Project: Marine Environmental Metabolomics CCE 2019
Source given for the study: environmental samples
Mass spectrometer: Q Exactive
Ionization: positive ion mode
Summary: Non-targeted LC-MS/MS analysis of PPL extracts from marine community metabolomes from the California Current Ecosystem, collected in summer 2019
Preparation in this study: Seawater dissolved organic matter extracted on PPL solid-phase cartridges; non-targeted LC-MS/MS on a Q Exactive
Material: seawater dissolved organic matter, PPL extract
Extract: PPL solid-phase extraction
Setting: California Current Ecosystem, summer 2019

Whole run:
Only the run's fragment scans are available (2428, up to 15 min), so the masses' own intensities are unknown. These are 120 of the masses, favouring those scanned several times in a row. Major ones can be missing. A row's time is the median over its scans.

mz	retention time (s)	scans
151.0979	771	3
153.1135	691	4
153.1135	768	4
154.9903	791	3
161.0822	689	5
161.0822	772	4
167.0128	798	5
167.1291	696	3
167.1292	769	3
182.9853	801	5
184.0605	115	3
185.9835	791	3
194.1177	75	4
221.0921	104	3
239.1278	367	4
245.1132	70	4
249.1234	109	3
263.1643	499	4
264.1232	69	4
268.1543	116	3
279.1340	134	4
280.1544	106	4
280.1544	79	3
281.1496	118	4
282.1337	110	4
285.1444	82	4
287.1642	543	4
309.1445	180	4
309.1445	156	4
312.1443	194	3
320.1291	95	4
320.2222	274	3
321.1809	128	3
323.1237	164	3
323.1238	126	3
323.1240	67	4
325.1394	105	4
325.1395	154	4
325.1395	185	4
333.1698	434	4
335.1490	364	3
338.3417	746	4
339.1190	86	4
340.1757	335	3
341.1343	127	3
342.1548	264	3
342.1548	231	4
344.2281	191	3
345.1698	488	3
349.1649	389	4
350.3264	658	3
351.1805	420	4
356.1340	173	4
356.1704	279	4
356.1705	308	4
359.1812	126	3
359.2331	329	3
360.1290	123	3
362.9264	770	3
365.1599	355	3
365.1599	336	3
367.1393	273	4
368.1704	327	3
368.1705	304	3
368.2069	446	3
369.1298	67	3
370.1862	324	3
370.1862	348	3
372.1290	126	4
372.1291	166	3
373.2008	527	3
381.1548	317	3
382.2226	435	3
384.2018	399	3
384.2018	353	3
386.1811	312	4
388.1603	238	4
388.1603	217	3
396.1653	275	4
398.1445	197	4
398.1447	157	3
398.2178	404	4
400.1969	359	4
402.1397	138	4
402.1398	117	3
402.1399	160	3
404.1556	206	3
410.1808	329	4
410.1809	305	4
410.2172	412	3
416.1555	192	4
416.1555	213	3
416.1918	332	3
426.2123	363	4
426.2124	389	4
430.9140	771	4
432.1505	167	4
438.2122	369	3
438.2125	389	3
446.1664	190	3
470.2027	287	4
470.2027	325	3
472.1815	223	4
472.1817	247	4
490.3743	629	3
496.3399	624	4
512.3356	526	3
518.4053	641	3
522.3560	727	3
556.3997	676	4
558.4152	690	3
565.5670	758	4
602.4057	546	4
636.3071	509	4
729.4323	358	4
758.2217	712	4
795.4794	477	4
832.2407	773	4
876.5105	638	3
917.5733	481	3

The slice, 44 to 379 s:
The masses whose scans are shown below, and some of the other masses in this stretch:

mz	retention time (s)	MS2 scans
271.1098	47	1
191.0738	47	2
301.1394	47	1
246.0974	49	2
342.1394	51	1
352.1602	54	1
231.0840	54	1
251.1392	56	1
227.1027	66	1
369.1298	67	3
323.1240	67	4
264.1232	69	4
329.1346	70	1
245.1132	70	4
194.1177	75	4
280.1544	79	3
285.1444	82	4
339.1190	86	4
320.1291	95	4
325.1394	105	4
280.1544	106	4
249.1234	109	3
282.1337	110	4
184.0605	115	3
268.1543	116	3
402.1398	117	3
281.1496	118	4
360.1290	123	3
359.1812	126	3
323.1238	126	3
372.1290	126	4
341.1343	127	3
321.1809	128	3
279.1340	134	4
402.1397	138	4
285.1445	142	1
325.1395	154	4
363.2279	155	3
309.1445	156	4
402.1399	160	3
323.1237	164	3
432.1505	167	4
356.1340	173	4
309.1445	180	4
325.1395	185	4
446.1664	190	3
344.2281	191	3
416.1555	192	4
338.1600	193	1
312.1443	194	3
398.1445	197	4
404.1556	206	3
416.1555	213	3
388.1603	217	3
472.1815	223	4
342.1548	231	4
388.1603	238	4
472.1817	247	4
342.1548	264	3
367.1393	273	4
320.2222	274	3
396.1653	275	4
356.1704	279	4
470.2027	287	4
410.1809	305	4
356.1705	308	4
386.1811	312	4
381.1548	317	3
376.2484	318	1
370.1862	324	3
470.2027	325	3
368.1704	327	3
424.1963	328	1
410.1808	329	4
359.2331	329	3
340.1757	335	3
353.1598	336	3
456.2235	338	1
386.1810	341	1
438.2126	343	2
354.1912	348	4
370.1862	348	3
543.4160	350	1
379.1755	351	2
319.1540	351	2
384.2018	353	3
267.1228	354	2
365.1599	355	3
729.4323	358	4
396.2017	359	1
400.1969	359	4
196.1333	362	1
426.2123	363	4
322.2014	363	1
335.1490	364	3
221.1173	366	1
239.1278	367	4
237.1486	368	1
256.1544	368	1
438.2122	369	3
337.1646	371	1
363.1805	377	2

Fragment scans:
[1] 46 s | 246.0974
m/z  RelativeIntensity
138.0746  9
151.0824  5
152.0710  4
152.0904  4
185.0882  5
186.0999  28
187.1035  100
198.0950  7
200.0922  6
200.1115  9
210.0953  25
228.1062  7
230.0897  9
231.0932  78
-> The ion is C10H16NO6+. This scan alone may not settle the call.

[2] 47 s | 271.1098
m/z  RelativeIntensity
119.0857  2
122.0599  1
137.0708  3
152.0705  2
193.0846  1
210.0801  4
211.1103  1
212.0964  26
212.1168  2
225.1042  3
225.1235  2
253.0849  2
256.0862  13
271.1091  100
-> Ranked ion formulas (unconfirmed): C13H20O4P+, score 0.38. Precursor loses CH2O2 to 225.1042. Low-mass fragments fit 119.0857 C9H11+.

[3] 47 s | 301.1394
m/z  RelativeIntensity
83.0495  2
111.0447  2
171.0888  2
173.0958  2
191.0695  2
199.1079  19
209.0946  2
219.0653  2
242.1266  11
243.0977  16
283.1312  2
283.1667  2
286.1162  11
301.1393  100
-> Best ion formula, uncertain: C13H21N2O6+. (p = 0.73)

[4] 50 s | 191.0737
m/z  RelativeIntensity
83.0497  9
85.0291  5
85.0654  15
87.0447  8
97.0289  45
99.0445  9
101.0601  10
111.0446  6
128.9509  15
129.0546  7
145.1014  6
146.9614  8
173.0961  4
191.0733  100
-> Low-mass fragments fit 101.0601 C5H9O2+, 99.0445 C5H7O2+, 87.0447 C4H7O2+, 85.0654 C5H9O+, 83.0497 C5H7O+.

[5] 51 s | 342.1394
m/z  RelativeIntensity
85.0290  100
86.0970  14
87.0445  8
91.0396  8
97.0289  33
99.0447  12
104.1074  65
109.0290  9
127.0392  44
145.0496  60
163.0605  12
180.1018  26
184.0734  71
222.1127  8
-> Low-mass fragments fit 127.0392 C6H7O3+, 104.1074 C5H14NO+, 97.0289 C5H5O2+, 86.0970 C5H12N+, 85.0290 C4H5O2+. Often a marker: 104.1074 (choline); isomers are possible.

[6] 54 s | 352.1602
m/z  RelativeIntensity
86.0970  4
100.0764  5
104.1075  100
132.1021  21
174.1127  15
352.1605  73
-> Ranked ion formulas (unconfirmed): C14H26NO9+, score 0.90. Low-mass fragments fit 174.1127 C8H16NO3+, 132.1021 C6H14NO2+, 104.1075 C5H14NO+, 100.0764 C5H10NO+. Often a marker: 104.1075 (choline); isomers are possible.

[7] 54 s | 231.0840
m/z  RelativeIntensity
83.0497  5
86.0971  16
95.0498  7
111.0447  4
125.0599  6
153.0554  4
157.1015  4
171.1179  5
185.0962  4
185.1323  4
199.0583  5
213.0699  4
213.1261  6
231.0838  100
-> Precursor loses CH4O to 199.0583. Low-mass fragments fit 171.1179 C13H15+, 157.1015 C12H13+, 95.0498 C6H7O+.

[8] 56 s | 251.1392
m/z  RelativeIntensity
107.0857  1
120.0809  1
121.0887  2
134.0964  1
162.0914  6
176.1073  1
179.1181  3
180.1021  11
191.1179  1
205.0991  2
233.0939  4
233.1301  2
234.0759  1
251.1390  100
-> The ion is C13H19N2O3+. (p = 0.99)

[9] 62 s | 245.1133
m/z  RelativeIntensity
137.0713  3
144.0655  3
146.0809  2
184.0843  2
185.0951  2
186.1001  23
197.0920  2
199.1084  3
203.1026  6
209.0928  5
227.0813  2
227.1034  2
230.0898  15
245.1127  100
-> Assigned ions: 227.1034 C10H15N2O4+, 209.0928 C10H13N2O3+, 203.1026 C8H15N2O4+, 199.1084 C9H15N2O3+, 144.0655 C6H10NO3+, 137.0713 C7H9N2O+. Likely palythine, COC1C(=N)CC(O)(CO)CC1=NCC(=O)O (C10H16N2O5, [M+H]+). (p = 0.82). Likely class: Carboxylic acids and derivatives.
Possible structures for C10H16N2O5 [M+H]+ (probability):
palythine, COC1C(=N)CC(O)(CO)CC1=NCC(=O)O, p=82%
other, p=18%

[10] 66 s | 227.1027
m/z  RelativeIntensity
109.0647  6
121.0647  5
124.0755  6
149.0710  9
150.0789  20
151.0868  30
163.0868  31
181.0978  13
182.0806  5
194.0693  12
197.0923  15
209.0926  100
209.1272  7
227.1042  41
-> Elutes with scan 9, and the two masses fit one molecule, C10H16N2O5, as [M+H]+ there and [M+H-H2O]+ here. The ion is then C10H15N2O4+.

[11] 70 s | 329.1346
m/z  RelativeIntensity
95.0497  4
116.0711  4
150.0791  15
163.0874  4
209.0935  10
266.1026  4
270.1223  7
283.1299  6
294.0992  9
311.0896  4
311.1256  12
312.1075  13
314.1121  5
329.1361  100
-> The ion is C14H21N2O7+. (p = 0.91)

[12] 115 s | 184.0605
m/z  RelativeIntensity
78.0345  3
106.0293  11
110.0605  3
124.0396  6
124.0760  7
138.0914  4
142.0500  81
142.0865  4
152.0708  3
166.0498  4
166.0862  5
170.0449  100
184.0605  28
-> C8H10NO4+; most likely C8H9NO4 as [M+H]+. No structure assigned. (p = 0.98). Likely class: Pyridines and derivatives.
Possible structures for C8H9NO4 [M+H]+ (probability):
methyl 5-(dihydroxymethyl)pyridine-2-carboxylate, COC(=O)c1ccc(C(O)O)cn1, p=16%
other, p=84%

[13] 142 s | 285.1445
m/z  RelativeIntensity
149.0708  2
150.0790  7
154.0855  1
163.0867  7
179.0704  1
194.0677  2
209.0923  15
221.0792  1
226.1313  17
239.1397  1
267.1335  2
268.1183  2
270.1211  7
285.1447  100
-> [M+H]+ of C13H20N2O5; a weak lead is Palythene, CC=CNC1=C(OC)C(=NCC(=O)O)CC(O)(CO)C1 or something close to it. (p = 0.55). Likely class: Carboxylic acids and derivatives.
Possible structures for C13H20N2O5 [M+H]+ (probability):
Palythene, CC=CNC1=C(OC)C(=NCC(=O)O)CC(O)(CO)C1, p=28%
other, p=72%

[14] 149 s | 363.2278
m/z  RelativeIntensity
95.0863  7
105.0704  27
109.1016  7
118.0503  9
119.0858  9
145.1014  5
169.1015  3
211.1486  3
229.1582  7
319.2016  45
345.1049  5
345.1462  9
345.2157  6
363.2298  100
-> The ion is C20H31N2O4+.

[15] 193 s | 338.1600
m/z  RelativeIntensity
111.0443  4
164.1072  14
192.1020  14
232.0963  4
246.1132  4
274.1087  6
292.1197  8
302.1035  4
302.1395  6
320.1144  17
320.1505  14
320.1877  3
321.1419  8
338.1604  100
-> Peaks explained: 320.1505 C17H22NO5+, 192.1020 C11H14NO2+, 164.1072 C10H14NO+. The ion is C17H24NO6+. (p = 0.98)

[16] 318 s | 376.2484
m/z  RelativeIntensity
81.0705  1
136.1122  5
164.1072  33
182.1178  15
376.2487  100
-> The ion is C22H34NO4+. (p = 0.99)

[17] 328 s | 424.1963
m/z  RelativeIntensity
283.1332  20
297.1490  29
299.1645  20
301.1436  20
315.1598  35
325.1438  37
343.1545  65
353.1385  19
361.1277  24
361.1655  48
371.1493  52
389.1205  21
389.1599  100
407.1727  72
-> C21H30NO8+; most likely C21H26O8 as [M+NH4]+. No structure assigned. (p = 0.95)

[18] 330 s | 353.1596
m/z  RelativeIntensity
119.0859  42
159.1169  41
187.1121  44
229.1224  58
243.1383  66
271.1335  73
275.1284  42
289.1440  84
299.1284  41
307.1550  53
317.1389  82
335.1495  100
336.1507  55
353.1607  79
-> C18H25O7+; most likely C18H24O7 as [M+H]+. No structure assigned. (p = 0.92)

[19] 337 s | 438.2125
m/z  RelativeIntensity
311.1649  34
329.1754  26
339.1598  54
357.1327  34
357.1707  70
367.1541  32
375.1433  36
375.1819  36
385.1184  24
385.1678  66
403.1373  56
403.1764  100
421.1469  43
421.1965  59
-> C22H32NO8+; most likely C22H28O8 as [M+NH4]+. No structure assigned. (p = 0.95)

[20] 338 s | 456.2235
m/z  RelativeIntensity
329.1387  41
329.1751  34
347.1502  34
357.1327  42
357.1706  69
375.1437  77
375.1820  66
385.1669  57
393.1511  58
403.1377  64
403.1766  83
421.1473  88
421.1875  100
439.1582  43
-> C22H34NO9+; most likely C22H30O9 as [M+NH4]+. No structure assigned. (p = 0.94)

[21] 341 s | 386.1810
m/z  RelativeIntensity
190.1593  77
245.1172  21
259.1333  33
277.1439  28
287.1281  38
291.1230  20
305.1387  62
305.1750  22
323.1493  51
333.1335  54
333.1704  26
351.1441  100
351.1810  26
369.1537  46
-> The ion is C18H28NO8+. (p = 0.99)

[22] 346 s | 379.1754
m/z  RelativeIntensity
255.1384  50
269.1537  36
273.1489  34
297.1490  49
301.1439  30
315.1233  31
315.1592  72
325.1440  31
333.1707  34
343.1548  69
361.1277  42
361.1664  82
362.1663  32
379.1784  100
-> Assigned ions: 361.1664 C20H25O6+, 343.1548 C20H23O5+, 297.1490 C19H21O3+, 273.1489 C17H21O3+, 269.1537 C18H21O2+, 255.1384 C17H19O2+. C20H27O7+; most likely C20H26O7 as [M+H]+. No structure assigned. (p = 0.93)

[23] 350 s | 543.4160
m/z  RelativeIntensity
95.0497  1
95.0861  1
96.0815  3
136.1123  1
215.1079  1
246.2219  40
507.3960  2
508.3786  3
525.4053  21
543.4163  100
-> Assigned ions: 507.3960 C33H51N2O2+, 246.2219 C17H28N+, 96.0815 C6H10N+. The ion is C33H55N2O4+. (p = 0.99)

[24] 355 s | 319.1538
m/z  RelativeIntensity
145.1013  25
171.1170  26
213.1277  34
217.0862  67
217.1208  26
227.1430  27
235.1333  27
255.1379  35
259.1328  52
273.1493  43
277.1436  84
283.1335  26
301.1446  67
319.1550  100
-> The ion is C18H23O5+. May be an in-source fragment. (p = 1.00)

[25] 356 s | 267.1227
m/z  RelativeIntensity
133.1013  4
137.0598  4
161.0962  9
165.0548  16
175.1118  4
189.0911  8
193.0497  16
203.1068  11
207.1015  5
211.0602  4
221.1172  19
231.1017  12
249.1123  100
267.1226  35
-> C14H19O5+; most likely C14H18O5 as [M+H]+. No structure assigned. (p = 0.91)

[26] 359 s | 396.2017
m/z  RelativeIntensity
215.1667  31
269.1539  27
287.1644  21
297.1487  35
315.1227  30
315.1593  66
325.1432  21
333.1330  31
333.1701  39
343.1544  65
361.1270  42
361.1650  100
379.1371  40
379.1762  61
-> C20H30NO7+; most likely C20H26O7 as [M+NH4]+. No structure assigned. (p = 0.97)

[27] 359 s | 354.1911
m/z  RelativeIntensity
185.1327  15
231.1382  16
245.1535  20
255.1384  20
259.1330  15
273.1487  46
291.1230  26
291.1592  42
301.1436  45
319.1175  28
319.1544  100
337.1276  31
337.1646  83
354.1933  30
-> C18H28NO6+; most likely C18H24O6 as [M+NH4]+. No structure assigned. (p = 0.97)

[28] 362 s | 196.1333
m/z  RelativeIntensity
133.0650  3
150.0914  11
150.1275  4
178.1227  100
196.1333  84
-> The ion is C11H18NO2+. (p = 1.00)

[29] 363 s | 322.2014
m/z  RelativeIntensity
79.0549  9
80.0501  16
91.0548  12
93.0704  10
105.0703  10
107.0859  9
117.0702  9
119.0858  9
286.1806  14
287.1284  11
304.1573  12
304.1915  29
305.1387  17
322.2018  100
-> The ion is C18H28NO4+. (p = 0.99)

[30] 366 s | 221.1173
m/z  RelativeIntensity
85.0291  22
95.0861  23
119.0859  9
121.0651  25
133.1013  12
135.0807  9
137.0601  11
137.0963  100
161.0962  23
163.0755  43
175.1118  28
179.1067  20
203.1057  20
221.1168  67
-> Assigned ions: 175.1118 C12H15O+, 163.0755 C10H11O2+, 161.0962 C11H13O+, 137.0963 C9H13O+, 121.0651 C8H9O+, 95.0861 C7H11+. The ion is C13H17O3+. (p = 1.00)

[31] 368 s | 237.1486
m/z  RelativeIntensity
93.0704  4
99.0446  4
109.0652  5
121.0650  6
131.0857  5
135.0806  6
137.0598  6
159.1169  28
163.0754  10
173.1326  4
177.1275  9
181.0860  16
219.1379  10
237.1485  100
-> C14H21O3+; most likely C14H20O3 as [M+H]+. No structure assigned. (p = 0.90)

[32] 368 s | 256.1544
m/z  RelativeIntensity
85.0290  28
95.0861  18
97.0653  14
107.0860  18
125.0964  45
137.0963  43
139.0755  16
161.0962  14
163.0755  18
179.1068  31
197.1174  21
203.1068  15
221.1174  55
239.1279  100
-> C13H22NO4+; most likely C13H18O4 as [M+NH4]+. No structure assigned. (p = 0.99)

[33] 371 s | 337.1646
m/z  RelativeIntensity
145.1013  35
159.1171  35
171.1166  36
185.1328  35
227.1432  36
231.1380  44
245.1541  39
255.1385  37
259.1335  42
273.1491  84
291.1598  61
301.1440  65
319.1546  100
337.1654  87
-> Peaks explained: 319.1546 C18H23O5+, 301.1440 C18H21O4+, 291.1598 C17H23O4+, 273.1491 C17H21O3+, 259.1335 C16H19O3+, 231.1380 C15H19O2+. The ion is C18H25O6+. (p = 1.00)

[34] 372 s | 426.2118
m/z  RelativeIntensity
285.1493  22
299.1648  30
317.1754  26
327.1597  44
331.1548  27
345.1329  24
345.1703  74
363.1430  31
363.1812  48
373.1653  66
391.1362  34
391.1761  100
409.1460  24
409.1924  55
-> Assigned product ions: 391.1761 C21H27O7+, 373.1653 C21H25O6+, 363.1812 C20H27O6+, 345.1703 C20H25O5+, 327.1597 C20H23O4+, 299.1648 C19H23O3+. C21H32NO8+; most likely C21H28O8 as [M+NH4]+. No structure assigned. (p = 0.94)

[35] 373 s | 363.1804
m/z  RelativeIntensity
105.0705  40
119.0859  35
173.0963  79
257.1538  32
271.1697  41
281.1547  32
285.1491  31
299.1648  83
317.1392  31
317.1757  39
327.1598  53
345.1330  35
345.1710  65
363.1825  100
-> Peaks explained: 345.1710 C20H25O5+, 327.1598 C20H23O4+, 299.1648 C19H23O3+, 271.1697 C18H23O2+, 173.0963 C12H13O+, 105.0705 C8H9+. The ion is C20H27O6+. (p = 1.00)

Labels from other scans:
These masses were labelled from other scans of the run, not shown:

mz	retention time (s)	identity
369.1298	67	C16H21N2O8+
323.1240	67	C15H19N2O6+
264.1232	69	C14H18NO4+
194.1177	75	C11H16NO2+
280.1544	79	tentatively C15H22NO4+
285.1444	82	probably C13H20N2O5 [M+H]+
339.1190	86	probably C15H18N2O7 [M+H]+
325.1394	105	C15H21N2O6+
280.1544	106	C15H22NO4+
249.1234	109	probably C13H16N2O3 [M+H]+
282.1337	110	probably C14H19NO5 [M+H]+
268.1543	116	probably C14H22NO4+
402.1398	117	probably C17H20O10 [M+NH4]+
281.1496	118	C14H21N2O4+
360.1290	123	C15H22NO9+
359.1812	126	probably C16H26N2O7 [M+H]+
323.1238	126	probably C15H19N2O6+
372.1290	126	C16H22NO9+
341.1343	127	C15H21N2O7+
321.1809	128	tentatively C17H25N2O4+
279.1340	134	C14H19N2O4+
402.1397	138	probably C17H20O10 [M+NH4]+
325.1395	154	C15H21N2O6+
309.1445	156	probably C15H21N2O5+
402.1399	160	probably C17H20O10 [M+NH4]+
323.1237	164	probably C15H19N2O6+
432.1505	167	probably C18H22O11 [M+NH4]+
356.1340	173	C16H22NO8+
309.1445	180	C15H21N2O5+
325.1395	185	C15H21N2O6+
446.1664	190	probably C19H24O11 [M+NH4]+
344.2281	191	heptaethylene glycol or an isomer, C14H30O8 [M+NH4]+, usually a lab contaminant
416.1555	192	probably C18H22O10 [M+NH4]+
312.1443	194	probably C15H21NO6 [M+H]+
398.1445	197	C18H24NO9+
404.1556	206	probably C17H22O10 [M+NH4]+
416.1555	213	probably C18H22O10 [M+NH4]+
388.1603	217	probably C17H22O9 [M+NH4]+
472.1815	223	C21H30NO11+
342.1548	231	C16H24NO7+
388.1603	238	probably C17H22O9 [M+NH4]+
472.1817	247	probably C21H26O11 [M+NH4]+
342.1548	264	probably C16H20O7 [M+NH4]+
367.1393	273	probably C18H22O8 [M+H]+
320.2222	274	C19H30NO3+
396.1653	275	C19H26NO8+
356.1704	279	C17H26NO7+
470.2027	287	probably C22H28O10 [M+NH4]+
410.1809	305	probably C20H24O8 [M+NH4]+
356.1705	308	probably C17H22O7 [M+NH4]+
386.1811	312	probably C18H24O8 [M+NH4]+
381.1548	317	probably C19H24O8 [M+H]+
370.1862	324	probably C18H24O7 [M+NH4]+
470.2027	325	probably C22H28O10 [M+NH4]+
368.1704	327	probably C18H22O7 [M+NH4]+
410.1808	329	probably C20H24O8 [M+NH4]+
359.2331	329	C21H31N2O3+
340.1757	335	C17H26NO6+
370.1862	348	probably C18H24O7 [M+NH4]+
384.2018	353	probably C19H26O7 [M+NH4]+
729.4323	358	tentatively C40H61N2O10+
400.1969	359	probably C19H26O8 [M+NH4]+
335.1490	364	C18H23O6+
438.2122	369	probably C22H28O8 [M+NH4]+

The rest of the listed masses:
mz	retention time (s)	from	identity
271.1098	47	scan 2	not assigned
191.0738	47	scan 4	not assigned
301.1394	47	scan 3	tentatively C13H21N2O6+
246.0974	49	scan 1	probably C10H16NO6+
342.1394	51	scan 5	not assigned
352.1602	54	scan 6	not assigned
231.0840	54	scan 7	not assigned
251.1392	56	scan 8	C13H19N2O3+
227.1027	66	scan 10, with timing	probably [M+H-H2O]+ of the molecule that gives 245.1132 (likely palythine)
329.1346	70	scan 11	C14H21N2O7+
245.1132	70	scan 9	likely palythine, C10H16N2O5 [M+H]+
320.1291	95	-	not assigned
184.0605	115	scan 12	probably C8H9NO4 [M+H]+
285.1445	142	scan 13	tentatively Palythene or an isomer, C13H20N2O5 [M+H]+
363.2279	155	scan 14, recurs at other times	probably C20H31N2O4+ (perhaps background, or a peak's tail)
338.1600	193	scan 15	C17H24NO6+
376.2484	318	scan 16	C22H34NO4+
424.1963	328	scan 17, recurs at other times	probably C21H26O8 [M+NH4]+ (perhaps background, or a peak's tail)
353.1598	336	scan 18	probably C18H24O7 [M+H]+
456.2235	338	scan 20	probably C22H30O9 [M+NH4]+
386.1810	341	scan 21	C18H28NO8+
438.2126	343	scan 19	probably C22H28O8 [M+NH4]+
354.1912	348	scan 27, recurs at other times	probably C18H24O6 [M+NH4]+ (perhaps background, or a peak's tail)
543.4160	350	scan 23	C33H55N2O4+
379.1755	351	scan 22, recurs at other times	probably C20H26O7 [M+H]+ (perhaps background, or a peak's tail)
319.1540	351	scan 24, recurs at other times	C18H23O5+ (perhaps background, or a peak's tail)
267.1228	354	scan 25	probably C14H18O5 [M+H]+
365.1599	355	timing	probably [M+H-H2O]+ of the molecule that gives 400.1969 (C19H26O8)
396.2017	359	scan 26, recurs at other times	probably C20H26O7 [M+NH4]+ (perhaps background, or a peak's tail)
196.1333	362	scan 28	C11H18NO2+
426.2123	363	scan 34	probably C21H28O8 [M+NH4]+
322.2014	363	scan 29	C18H28NO4+
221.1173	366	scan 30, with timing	probably [M+H-H2O]+ of the molecule that gives 256.1544 (C13H18O4)
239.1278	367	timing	probably [M+H]+ of the molecule that gives 256.1544 (C13H18O4)
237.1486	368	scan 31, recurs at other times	probably C14H20O3 [M+H]+ (perhaps background, or a peak's tail)
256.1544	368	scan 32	probably C13H18O4 [M+NH4]+
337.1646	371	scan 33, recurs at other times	C18H25O6+ (perhaps background, or a peak's tail)
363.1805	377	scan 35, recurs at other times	C20H27O6+ (perhaps background, or a peak's tail)

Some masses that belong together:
- At 70 s, 2 masses probably come from one molecule, likely palythine (C10H16N2O5): 245.1132 [M+H]+ and 227.1027 [M+H-H2O]+.
- At 359 s, 2 masses probably come from one molecule, C19H26O8: 400.1969 [M+NH4]+ and 365.1599 [M+H-H2O]+.
- At 368 s, 3 masses probably come from one molecule, C13H18O4: 256.1544 [M+NH4]+, 239.1278 [M+H]+ and 221.1173 [M+H-H2O]+.